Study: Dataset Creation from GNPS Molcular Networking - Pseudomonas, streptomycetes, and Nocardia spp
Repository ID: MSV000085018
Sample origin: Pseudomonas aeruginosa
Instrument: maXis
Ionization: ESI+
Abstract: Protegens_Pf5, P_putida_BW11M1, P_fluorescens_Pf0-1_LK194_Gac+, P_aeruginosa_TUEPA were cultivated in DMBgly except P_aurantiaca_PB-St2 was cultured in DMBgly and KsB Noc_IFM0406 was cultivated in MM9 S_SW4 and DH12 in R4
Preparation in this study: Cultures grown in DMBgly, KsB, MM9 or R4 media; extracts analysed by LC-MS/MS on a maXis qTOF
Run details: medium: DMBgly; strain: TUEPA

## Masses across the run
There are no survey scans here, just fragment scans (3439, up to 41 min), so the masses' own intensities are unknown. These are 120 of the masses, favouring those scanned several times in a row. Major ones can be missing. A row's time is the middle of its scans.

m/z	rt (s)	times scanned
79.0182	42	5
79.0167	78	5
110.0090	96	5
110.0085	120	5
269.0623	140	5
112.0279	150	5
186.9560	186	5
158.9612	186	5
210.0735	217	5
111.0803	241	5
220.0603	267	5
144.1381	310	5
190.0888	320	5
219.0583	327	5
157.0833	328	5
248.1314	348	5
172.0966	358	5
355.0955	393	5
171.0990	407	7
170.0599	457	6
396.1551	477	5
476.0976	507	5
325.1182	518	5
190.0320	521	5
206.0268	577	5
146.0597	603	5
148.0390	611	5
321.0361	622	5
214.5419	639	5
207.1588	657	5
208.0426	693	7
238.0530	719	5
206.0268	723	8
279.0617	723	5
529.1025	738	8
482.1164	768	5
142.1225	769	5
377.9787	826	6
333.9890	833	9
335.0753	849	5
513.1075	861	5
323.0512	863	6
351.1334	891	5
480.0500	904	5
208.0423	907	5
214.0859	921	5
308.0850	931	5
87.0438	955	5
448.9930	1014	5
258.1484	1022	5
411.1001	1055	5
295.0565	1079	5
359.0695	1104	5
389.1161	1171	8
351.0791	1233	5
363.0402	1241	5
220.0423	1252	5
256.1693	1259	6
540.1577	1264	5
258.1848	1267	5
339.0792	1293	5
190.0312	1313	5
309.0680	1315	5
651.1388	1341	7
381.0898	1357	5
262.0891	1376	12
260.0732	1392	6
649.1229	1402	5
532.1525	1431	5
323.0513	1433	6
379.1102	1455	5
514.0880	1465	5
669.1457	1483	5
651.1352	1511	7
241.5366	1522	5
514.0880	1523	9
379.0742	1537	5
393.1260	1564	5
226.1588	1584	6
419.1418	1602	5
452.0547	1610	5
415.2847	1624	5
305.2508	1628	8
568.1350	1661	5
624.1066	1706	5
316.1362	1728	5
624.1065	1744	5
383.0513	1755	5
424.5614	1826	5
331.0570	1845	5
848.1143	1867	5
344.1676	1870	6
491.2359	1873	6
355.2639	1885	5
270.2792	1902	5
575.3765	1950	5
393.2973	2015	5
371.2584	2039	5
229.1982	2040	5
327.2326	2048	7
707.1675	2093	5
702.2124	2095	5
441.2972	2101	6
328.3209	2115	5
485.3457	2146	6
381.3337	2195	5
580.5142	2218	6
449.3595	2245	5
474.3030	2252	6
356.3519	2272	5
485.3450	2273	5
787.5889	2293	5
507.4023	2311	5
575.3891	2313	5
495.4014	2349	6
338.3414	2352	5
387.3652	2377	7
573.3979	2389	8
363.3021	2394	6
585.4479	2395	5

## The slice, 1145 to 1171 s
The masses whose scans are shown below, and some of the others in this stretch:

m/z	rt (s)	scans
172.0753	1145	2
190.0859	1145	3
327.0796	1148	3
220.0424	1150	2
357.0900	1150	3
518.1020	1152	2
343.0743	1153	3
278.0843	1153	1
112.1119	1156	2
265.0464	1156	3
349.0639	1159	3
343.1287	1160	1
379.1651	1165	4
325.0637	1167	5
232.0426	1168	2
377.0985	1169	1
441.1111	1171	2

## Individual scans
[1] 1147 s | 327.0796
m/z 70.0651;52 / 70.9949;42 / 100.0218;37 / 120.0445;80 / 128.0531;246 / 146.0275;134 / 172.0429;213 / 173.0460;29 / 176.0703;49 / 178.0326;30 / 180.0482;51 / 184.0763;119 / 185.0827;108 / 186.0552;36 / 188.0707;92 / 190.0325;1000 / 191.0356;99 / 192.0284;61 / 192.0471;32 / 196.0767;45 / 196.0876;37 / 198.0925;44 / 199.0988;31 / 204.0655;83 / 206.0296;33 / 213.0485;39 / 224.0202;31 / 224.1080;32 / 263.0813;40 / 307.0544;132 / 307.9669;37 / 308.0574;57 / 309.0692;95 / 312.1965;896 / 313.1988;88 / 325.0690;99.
Likely formula C17H14N2O3S ([M+H]+, ion C17H15N2O3S+). (p = 0.77).
Assigned peaks: m/z 70.0651 C4H8N+; m/z 70.9949 C3H3S+; m/z 120.0445 C7H6NO+; m/z 146.0275 C5H8NO2S+; m/z 172.0429 C7H10NO2S+; m/z 176.0703 C10H10NO2+; m/z 180.0482 C9H10NOS+; m/z 184.0763 C12H10NO+; m/z 185.0827 C12H11NO+•; m/z 188.0707 C11H10NO2+; m/z 196.0767 C13H10NO+; m/z 204.0655 C11H10NO3+; m/z 263.0813 C16H11N2O2+ (CH4OS lost); m/z 309.0692 C17H13N2O2S+ (H2O lost)

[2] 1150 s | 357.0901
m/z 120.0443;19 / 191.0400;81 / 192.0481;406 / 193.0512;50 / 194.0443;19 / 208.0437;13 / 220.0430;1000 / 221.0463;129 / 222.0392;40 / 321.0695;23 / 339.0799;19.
Ion formula probably C18H17N2O4S+. (p = 0.51).
Assigned peaks: m/z 192.0481 C10H10NOS+; m/z 220.0430 C11H10NO2S+

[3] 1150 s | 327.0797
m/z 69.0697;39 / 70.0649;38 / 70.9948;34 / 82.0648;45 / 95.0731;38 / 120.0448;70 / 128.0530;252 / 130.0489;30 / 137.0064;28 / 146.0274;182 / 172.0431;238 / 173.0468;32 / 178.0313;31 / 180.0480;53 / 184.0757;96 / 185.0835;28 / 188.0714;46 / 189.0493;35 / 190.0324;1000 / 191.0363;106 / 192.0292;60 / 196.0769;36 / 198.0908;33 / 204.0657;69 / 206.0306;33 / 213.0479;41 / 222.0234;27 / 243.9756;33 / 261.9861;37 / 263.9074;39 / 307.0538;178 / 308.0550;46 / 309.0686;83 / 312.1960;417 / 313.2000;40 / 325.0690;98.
Likely formula C17H14N2O3S ([M+H]+, ion C17H15N2O3S+). (p = 0.77).
Assigned peaks: m/z 82.0648 C5H8N+; m/z 120.0448 C7H6NO+; m/z 146.0274 C5H8NO2S+; m/z 172.0431 C7H10NO2S+; m/z 180.0480 C9H10NOS+; m/z 184.0757 C12H10NO+; m/z 188.0714 C11H10NO2+; m/z 204.0657 C11H10NO3+; m/z 213.0479 C12H9N2S+; m/z 309.0686 C17H13N2O2S+ (H2O lost)

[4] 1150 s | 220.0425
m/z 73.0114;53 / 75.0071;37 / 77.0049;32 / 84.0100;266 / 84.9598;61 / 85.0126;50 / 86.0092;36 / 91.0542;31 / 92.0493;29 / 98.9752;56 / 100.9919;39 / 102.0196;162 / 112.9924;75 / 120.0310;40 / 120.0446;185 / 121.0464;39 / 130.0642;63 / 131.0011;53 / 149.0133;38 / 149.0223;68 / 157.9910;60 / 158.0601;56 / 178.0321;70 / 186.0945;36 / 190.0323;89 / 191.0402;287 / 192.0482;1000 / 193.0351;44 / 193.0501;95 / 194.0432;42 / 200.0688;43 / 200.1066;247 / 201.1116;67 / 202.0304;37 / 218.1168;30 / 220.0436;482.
Likely formula C11H9NO2S ([M+H]+, ion C11H10NO2S+). (p = 0.75).
Assigned peaks: m/z 73.0114 C3H5S+; m/z 120.0446 C7H6NO+ (C4H4OS lost); m/z 158.0601 C10H8NO+ (CH2OS lost); m/z 178.0321 C9H8NOS+ (C2H2O lost); m/z 191.0402 C10H9NOS+•; m/z 192.0482 C10H10NOS+ (CO lost); m/z 220.0436 C11H10NO2S+ (precursor)

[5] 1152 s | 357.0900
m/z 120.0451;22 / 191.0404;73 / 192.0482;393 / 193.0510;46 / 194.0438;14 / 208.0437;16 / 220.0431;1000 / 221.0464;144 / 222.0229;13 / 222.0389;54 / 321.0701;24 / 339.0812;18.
Ion formula probably C18H17N2O4S+. (p = 0.51).
Assigned peaks: m/z 192.0482 C10H10NOS+; m/z 220.0431 C11H10NO2S+

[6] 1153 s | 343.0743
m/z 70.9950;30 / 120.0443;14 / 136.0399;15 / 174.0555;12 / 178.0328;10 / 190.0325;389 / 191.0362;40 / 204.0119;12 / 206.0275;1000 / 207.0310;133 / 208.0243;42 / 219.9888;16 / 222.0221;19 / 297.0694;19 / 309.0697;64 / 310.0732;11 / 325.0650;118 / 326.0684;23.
Likely formula C17H14N2O4S ([M+H]+, ion C17H15N2O4S+). (p = 0.96).
Assigned peaks: m/z 206.0275 C10H8NO2S+; m/z 325.0650 C17H13N2O3S+ (H2O lost)

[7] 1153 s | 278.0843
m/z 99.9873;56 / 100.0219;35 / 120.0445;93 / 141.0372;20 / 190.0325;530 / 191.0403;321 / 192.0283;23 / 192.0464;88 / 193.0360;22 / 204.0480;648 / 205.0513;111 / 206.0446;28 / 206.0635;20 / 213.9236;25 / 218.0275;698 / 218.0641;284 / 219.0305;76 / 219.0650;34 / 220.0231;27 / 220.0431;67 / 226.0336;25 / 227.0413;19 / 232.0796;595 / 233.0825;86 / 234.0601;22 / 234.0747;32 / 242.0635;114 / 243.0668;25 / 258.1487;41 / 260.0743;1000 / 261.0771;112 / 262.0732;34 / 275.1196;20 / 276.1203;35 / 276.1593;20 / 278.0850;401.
Likely formula C14H15NO3S ([M+H]+, ion C14H16NO3S+). (p = 0.89).
Assigned peaks: m/z 120.0445 C7H6NO+; m/z 191.0403 C10H9NOS+•; m/z 204.0480 C11H10NOS+ (C3H6O2 lost); m/z 218.0275 C11H8NO2S+ (C3H8O lost); m/z 218.0641 C12H12NOS+ (C2H4O2 lost); m/z 220.0431 C11H10NO2S+ (C3H6O lost); m/z 232.0796 C13H14NOS+ (CH2O2 lost); m/z 242.0635 C14H12NOS+ (2 H2O lost); m/z 260.0743 C14H14NO2S+ (H2O lost); m/z 278.0850 C14H16NO3S+ (precursor)

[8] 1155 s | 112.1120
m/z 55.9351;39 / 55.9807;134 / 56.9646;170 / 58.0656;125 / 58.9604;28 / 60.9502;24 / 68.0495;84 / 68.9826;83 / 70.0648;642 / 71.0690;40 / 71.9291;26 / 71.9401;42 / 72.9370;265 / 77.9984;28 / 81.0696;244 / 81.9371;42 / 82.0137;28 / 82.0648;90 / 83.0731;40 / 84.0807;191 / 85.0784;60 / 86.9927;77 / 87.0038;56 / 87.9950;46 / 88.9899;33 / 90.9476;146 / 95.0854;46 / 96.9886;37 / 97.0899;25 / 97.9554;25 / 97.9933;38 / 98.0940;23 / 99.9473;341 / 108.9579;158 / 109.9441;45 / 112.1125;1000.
Likely formula C7H13N ([M+H]+, ion C7H14N+). (p = 0.76).
Assigned peaks: m/z 58.0656 C3H8N+ (C4H6 lost); m/z 68.0495 C4H6N+ (C3H8 lost); m/z 70.0648 C4H8N+ (C3H6 lost); m/z 81.0696 C6H9+ (CH5N lost); m/z 82.0648 C5H8N+ (C2H6 lost); m/z 84.0807 C5H10N+ (C2H4 lost); m/z 95.0854 C7H11+ (NH3 lost); m/z 112.1125 C7H14N+ (precursor)

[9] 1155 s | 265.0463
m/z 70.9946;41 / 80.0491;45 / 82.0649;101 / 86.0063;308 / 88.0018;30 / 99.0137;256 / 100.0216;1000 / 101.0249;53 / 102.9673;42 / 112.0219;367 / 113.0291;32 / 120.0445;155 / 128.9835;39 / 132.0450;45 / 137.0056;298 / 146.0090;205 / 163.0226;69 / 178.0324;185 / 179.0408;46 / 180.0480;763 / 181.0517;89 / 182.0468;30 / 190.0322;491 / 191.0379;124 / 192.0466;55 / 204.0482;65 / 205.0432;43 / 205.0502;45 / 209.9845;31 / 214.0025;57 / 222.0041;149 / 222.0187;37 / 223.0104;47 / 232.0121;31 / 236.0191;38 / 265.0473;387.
Likely formula C12H12N2OS2 ([M+H]+, ion C12H13N2OS2+). (p = 0.96). Class: Phenols.
Assigned peaks: m/z 70.9946 C3H3S+; m/z 80.0491 C5H6N+; m/z 82.0649 C5H8N+; m/z 86.0063 C3H4NS+; m/z 100.0216 C4H6NS+; m/z 102.9673 C3H3S2+; m/z 112.0219 C5H6NS+; m/z 120.0445 C7H6NO+; m/z 132.0450 C8H6NO+; m/z 137.0056 C7H5OS+; m/z 146.0090 C5H8NS2+; m/z 178.0324 C9H8NOS+ (C3H5NS lost); m/z 180.0480 C9H10NOS+ (C3H3NS lost); m/z 204.0482 C11H10NOS+ (CH3NS lost); m/z 205.0432 C10H9N2OS+ (C2H4S lost); m/z 222.0041 C10H8NOS2+ (C2H5N lost); m/z 265.0473 C12H13N2OS2+ (precursor)
Chance of each structure for C12H12N2OS2 [M+H]+: 0.15 Oc1ccccc1C1=NC(C2N=CCS2)CS1 (in silico); 0.85 other

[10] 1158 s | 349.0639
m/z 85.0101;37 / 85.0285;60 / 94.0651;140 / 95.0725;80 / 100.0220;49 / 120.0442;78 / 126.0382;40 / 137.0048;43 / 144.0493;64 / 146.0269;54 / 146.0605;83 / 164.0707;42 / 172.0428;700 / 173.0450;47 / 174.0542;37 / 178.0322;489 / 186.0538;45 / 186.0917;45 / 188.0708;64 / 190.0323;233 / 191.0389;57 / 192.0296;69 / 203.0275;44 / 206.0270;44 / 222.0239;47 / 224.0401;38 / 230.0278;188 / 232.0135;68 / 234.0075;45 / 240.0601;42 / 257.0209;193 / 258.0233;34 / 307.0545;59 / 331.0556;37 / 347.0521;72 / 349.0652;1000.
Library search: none. No formula scored well. Small ions: 94.0651 C6H8N+, 85.0285 C4H5O2+.

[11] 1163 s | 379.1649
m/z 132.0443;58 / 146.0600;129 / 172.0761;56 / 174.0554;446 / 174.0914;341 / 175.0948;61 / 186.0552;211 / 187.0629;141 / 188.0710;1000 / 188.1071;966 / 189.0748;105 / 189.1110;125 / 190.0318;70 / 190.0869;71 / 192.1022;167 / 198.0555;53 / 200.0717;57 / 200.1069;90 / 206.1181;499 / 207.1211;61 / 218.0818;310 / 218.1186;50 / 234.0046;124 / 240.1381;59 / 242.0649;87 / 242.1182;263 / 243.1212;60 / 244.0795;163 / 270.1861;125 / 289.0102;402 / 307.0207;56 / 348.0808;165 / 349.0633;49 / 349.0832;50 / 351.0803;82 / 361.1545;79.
Likely formula C22H22N2O4 ([M+H]+, ion C22H23N2O4+). (p = 0.71).
Assigned peaks: m/z 132.0443 C8H6NO+; m/z 146.0600 C9H8NO+; m/z 172.0761 C11H10NO+; m/z 174.0554 C10H8NO2+; m/z 174.0914 C11H12NO+; m/z 186.0552 C11H8NO2+; m/z 187.0629 C11H9NO2+•; m/z 188.0710 C11H10NO2+; m/z 188.1071 C12H14NO+; m/z 190.0869 C11H12NO2+; m/z 192.1022 C11H14NO2+; m/z 198.0555 C12H8NO2+; m/z 200.0717 C12H10NO2+; m/z 200.1069 C13H14NO+; m/z 206.1181 C12H16NO2+; m/z 218.0818 C12H12NO3+; m/z 218.1186 C13H16NO2+; m/z 240.1381 C16H18NO+; m/z 242.1182 C15H16NO2+; m/z 361.1545 C22H21N2O3+ (H2O lost)

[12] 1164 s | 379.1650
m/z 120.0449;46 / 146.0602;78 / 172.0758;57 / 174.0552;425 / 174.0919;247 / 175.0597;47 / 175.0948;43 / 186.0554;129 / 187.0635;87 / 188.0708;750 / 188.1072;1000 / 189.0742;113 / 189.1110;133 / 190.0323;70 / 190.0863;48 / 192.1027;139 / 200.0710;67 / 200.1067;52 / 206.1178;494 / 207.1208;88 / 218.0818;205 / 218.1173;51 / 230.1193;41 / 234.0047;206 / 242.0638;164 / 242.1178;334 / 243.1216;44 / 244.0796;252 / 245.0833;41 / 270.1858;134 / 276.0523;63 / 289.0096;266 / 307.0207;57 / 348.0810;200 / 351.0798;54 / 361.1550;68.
Likely formula C22H22N2O4 ([M+H]+, ion C22H23N2O4+). (p = 0.71).
Assigned peaks: m/z 120.0449 C7H6NO+; m/z 146.0602 C9H8NO+; m/z 172.0758 C11H10NO+; m/z 174.0552 C10H8NO2+; m/z 174.0919 C11H12NO+; m/z 186.0554 C11H8NO2+; m/z 188.0708 C11H10NO2+; m/z 188.1072 C12H14NO+; m/z 190.0863 C11H12NO2+; m/z 192.1027 C11H14NO2+; m/z 200.0710 C12H10NO2+; m/z 200.1067 C13H14NO+; m/z 206.1178 C12H16NO2+; m/z 218.0818 C12H12NO3+; m/z 218.1173 C13H16NO2+; m/z 242.1178 C15H16NO2+; m/z 361.1550 C22H21N2O3+ (H2O lost)

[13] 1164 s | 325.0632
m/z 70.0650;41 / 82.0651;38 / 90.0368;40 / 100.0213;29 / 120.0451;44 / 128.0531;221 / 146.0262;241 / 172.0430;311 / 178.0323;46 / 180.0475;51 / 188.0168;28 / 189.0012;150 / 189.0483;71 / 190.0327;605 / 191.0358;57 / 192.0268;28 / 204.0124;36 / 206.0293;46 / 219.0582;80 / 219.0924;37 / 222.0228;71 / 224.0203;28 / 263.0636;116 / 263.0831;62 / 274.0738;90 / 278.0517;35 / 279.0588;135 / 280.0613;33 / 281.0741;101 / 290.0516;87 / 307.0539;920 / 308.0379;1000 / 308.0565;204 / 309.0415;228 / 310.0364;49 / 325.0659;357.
Likely formula C17H12N2O3S ([M+H]+, ion C17H13N2O3S+). (p = 0.92).
Assigned peaks: m/z 120.0451 C7H6NO+; m/z 178.0323 C9H8NOS+; m/z 189.0483 C10H9N2S+; m/z 222.0228 C10H8NO3S+; m/z 263.0636 C16H11N2S+ (CH2O3 lost); m/z 279.0588 C16H11N2OS+ (CH2O2 lost); m/z 281.0741 C16H13N2OS+ (CO2 lost); m/z 307.0539 C17H11N2O2S+ (H2O lost); m/z 308.0379 C17H10NO3S+ (NH3 lost); m/z 325.0659 C17H13N2O3S+ (precursor)

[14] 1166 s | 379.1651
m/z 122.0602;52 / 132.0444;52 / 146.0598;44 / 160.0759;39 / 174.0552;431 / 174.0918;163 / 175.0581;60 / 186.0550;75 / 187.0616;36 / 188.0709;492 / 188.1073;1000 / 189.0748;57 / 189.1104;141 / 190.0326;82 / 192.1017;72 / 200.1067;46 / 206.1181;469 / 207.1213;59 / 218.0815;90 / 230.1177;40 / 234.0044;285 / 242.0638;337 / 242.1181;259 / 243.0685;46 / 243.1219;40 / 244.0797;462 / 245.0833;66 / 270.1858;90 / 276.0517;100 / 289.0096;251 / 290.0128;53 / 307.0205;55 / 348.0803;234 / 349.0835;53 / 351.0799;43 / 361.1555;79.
Likely formula C22H22N2O4 ([M+H]+, ion C22H23N2O4+). (p = 0.71).
Assigned peaks: m/z 122.0602 C7H8NO+; m/z 132.0444 C8H6NO+; m/z 146.0598 C9H8NO+; m/z 174.0552 C10H8NO2+; m/z 174.0918 C11H12NO+; m/z 186.0550 C11H8NO2+; m/z 188.0709 C11H10NO2+; m/z 188.1073 C12H14NO+; m/z 192.1017 C11H14NO2+; m/z 200.1067 C13H14NO+; m/z 206.1181 C12H16NO2+; m/z 218.0815 C12H12NO3+; m/z 230.1177 C14H16NO2+; m/z 242.1181 C15H16NO2+; m/z 361.1555 C22H21N2O3+ (H2O lost)

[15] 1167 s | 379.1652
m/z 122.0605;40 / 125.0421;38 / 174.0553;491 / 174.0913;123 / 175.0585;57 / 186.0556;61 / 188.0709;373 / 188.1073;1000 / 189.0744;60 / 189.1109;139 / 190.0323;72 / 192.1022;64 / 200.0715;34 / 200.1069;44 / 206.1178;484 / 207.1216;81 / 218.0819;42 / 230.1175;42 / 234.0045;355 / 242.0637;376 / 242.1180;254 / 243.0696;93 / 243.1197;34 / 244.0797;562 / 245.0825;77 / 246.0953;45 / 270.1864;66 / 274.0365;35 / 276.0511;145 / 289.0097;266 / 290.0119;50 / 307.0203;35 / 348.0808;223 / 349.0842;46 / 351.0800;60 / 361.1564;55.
Likely formula C22H22N2O4 ([M+H]+, ion C22H23N2O4+). (p = 0.71).
Assigned peaks: m/z 122.0605 C7H8NO+; m/z 174.0553 C10H8NO2+; m/z 174.0913 C11H12NO+; m/z 186.0556 C11H8NO2+; m/z 188.0709 C11H10NO2+; m/z 188.1073 C12H14NO+; m/z 192.1022 C11H14NO2+; m/z 200.1069 C13H14NO+; m/z 206.1178 C12H16NO2+; m/z 218.0819 C12H12NO3+; m/z 230.1175 C14H16NO2+; m/z 242.1180 C15H16NO2+; m/z 361.1564 C22H21N2O3+ (H2O lost)

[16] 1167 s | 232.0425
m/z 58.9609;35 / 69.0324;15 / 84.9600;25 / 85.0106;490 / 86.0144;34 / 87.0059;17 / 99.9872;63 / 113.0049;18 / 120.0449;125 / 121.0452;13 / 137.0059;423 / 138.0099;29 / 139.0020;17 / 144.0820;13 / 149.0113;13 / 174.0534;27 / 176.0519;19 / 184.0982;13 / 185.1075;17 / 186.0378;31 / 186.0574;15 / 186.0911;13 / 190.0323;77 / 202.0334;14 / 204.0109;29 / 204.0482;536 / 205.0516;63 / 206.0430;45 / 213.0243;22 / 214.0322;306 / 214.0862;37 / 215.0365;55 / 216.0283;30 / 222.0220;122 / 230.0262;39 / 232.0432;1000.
Ion formula C12H10NO2S+; adduct and structure open. (p = 0.98).
Assigned peaks: m/z 85.0106 C4H5S+; m/z 120.0449 C7H6NO+; m/z 137.0059 C7H5OS+ (C5H5NO lost); m/z 186.0378 C11H8NS+ (CH2O2 lost); m/z 204.0109 C10H6NO2S+ (C2H4 lost); m/z 204.0482 C11H10NOS+ (CO lost); m/z 214.0322 C12H8NOS+ (H2O lost); m/z 232.0432 C12H10NO2S+ (precursor)

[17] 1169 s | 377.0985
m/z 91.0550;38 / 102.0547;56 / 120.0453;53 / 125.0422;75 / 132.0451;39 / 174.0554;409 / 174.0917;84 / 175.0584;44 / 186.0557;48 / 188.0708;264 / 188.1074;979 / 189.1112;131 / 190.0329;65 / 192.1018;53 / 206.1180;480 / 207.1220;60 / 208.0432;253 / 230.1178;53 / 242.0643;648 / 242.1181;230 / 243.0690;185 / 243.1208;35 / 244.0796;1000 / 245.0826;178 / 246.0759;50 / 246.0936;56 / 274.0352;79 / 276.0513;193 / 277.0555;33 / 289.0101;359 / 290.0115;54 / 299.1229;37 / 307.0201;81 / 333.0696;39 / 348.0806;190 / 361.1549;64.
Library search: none. Formula candidates: C18H21N2O3S2+ 0.38. Small ions: 102.0547 C4H8NO2+.

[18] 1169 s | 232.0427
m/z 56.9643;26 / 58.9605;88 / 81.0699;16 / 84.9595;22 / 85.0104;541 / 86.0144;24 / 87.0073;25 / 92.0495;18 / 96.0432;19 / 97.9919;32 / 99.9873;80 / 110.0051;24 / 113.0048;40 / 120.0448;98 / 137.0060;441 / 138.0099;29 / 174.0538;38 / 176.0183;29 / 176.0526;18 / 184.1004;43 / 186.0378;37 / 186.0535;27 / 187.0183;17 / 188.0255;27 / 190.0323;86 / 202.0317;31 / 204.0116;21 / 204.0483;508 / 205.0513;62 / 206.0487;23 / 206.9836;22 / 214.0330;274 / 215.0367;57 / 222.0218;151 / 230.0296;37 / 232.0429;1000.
Likely formula C12H9NO2S ([M+H]+, ion C12H10NO2S+). (p = 0.83).
Assigned peaks: m/z 85.0104 C4H5S+; m/z 110.0051 C5H4NS+; m/z 113.0048 C5H5OS+; m/z 120.0448 C7H6NO+; m/z 137.0060 C7H5OS+ (C5H5NO lost); m/z 186.0378 C11H8NS+ (CH2O2 lost); m/z 202.0317 C11H8NOS+ (CH2O lost); m/z 204.0483 C11H10NOS+ (CO lost); m/z 214.0330 C12H8NOS+ (H2O lost); m/z 232.0429 C12H10NO2S+ (precursor)

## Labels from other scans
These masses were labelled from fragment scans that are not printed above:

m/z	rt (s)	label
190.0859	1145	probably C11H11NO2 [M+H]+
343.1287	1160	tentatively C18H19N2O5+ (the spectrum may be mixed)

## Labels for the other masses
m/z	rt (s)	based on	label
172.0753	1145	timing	probably [M+H-H2O]+ of the molecule that gives 190.0859 (C11H11NO2)
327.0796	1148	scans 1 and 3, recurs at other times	probably C17H14N2O3S [M+H]+ (perhaps background, or a peak's tail)
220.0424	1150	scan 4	probably C11H9NO2S [M+H]+
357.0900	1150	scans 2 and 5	tentatively C18H17N2O4S+
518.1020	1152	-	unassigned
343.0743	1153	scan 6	probably C17H14N2O4S [M+H]+
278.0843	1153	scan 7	probably C14H15NO3S [M+H]+
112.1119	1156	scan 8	probably C7H13N [M+H]+
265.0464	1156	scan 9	probably C12H12N2OS2 [M+H]+
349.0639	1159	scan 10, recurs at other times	unassigned (perhaps background, or a peak's tail)
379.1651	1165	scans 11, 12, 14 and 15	probably C22H22N2O4 [M+H]+
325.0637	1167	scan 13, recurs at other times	probably C17H12N2O3S [M+H]+ (perhaps background, or a peak's tail)
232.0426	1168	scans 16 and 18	probably C12H9NO2S [M+H]+
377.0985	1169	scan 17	unassigned
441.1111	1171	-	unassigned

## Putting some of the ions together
- At 1145 s, 2 masses probably come from one molecule, C11H11NO2: 190.0859 [M+H]+ and 172.0753 [M+H-H2O]+.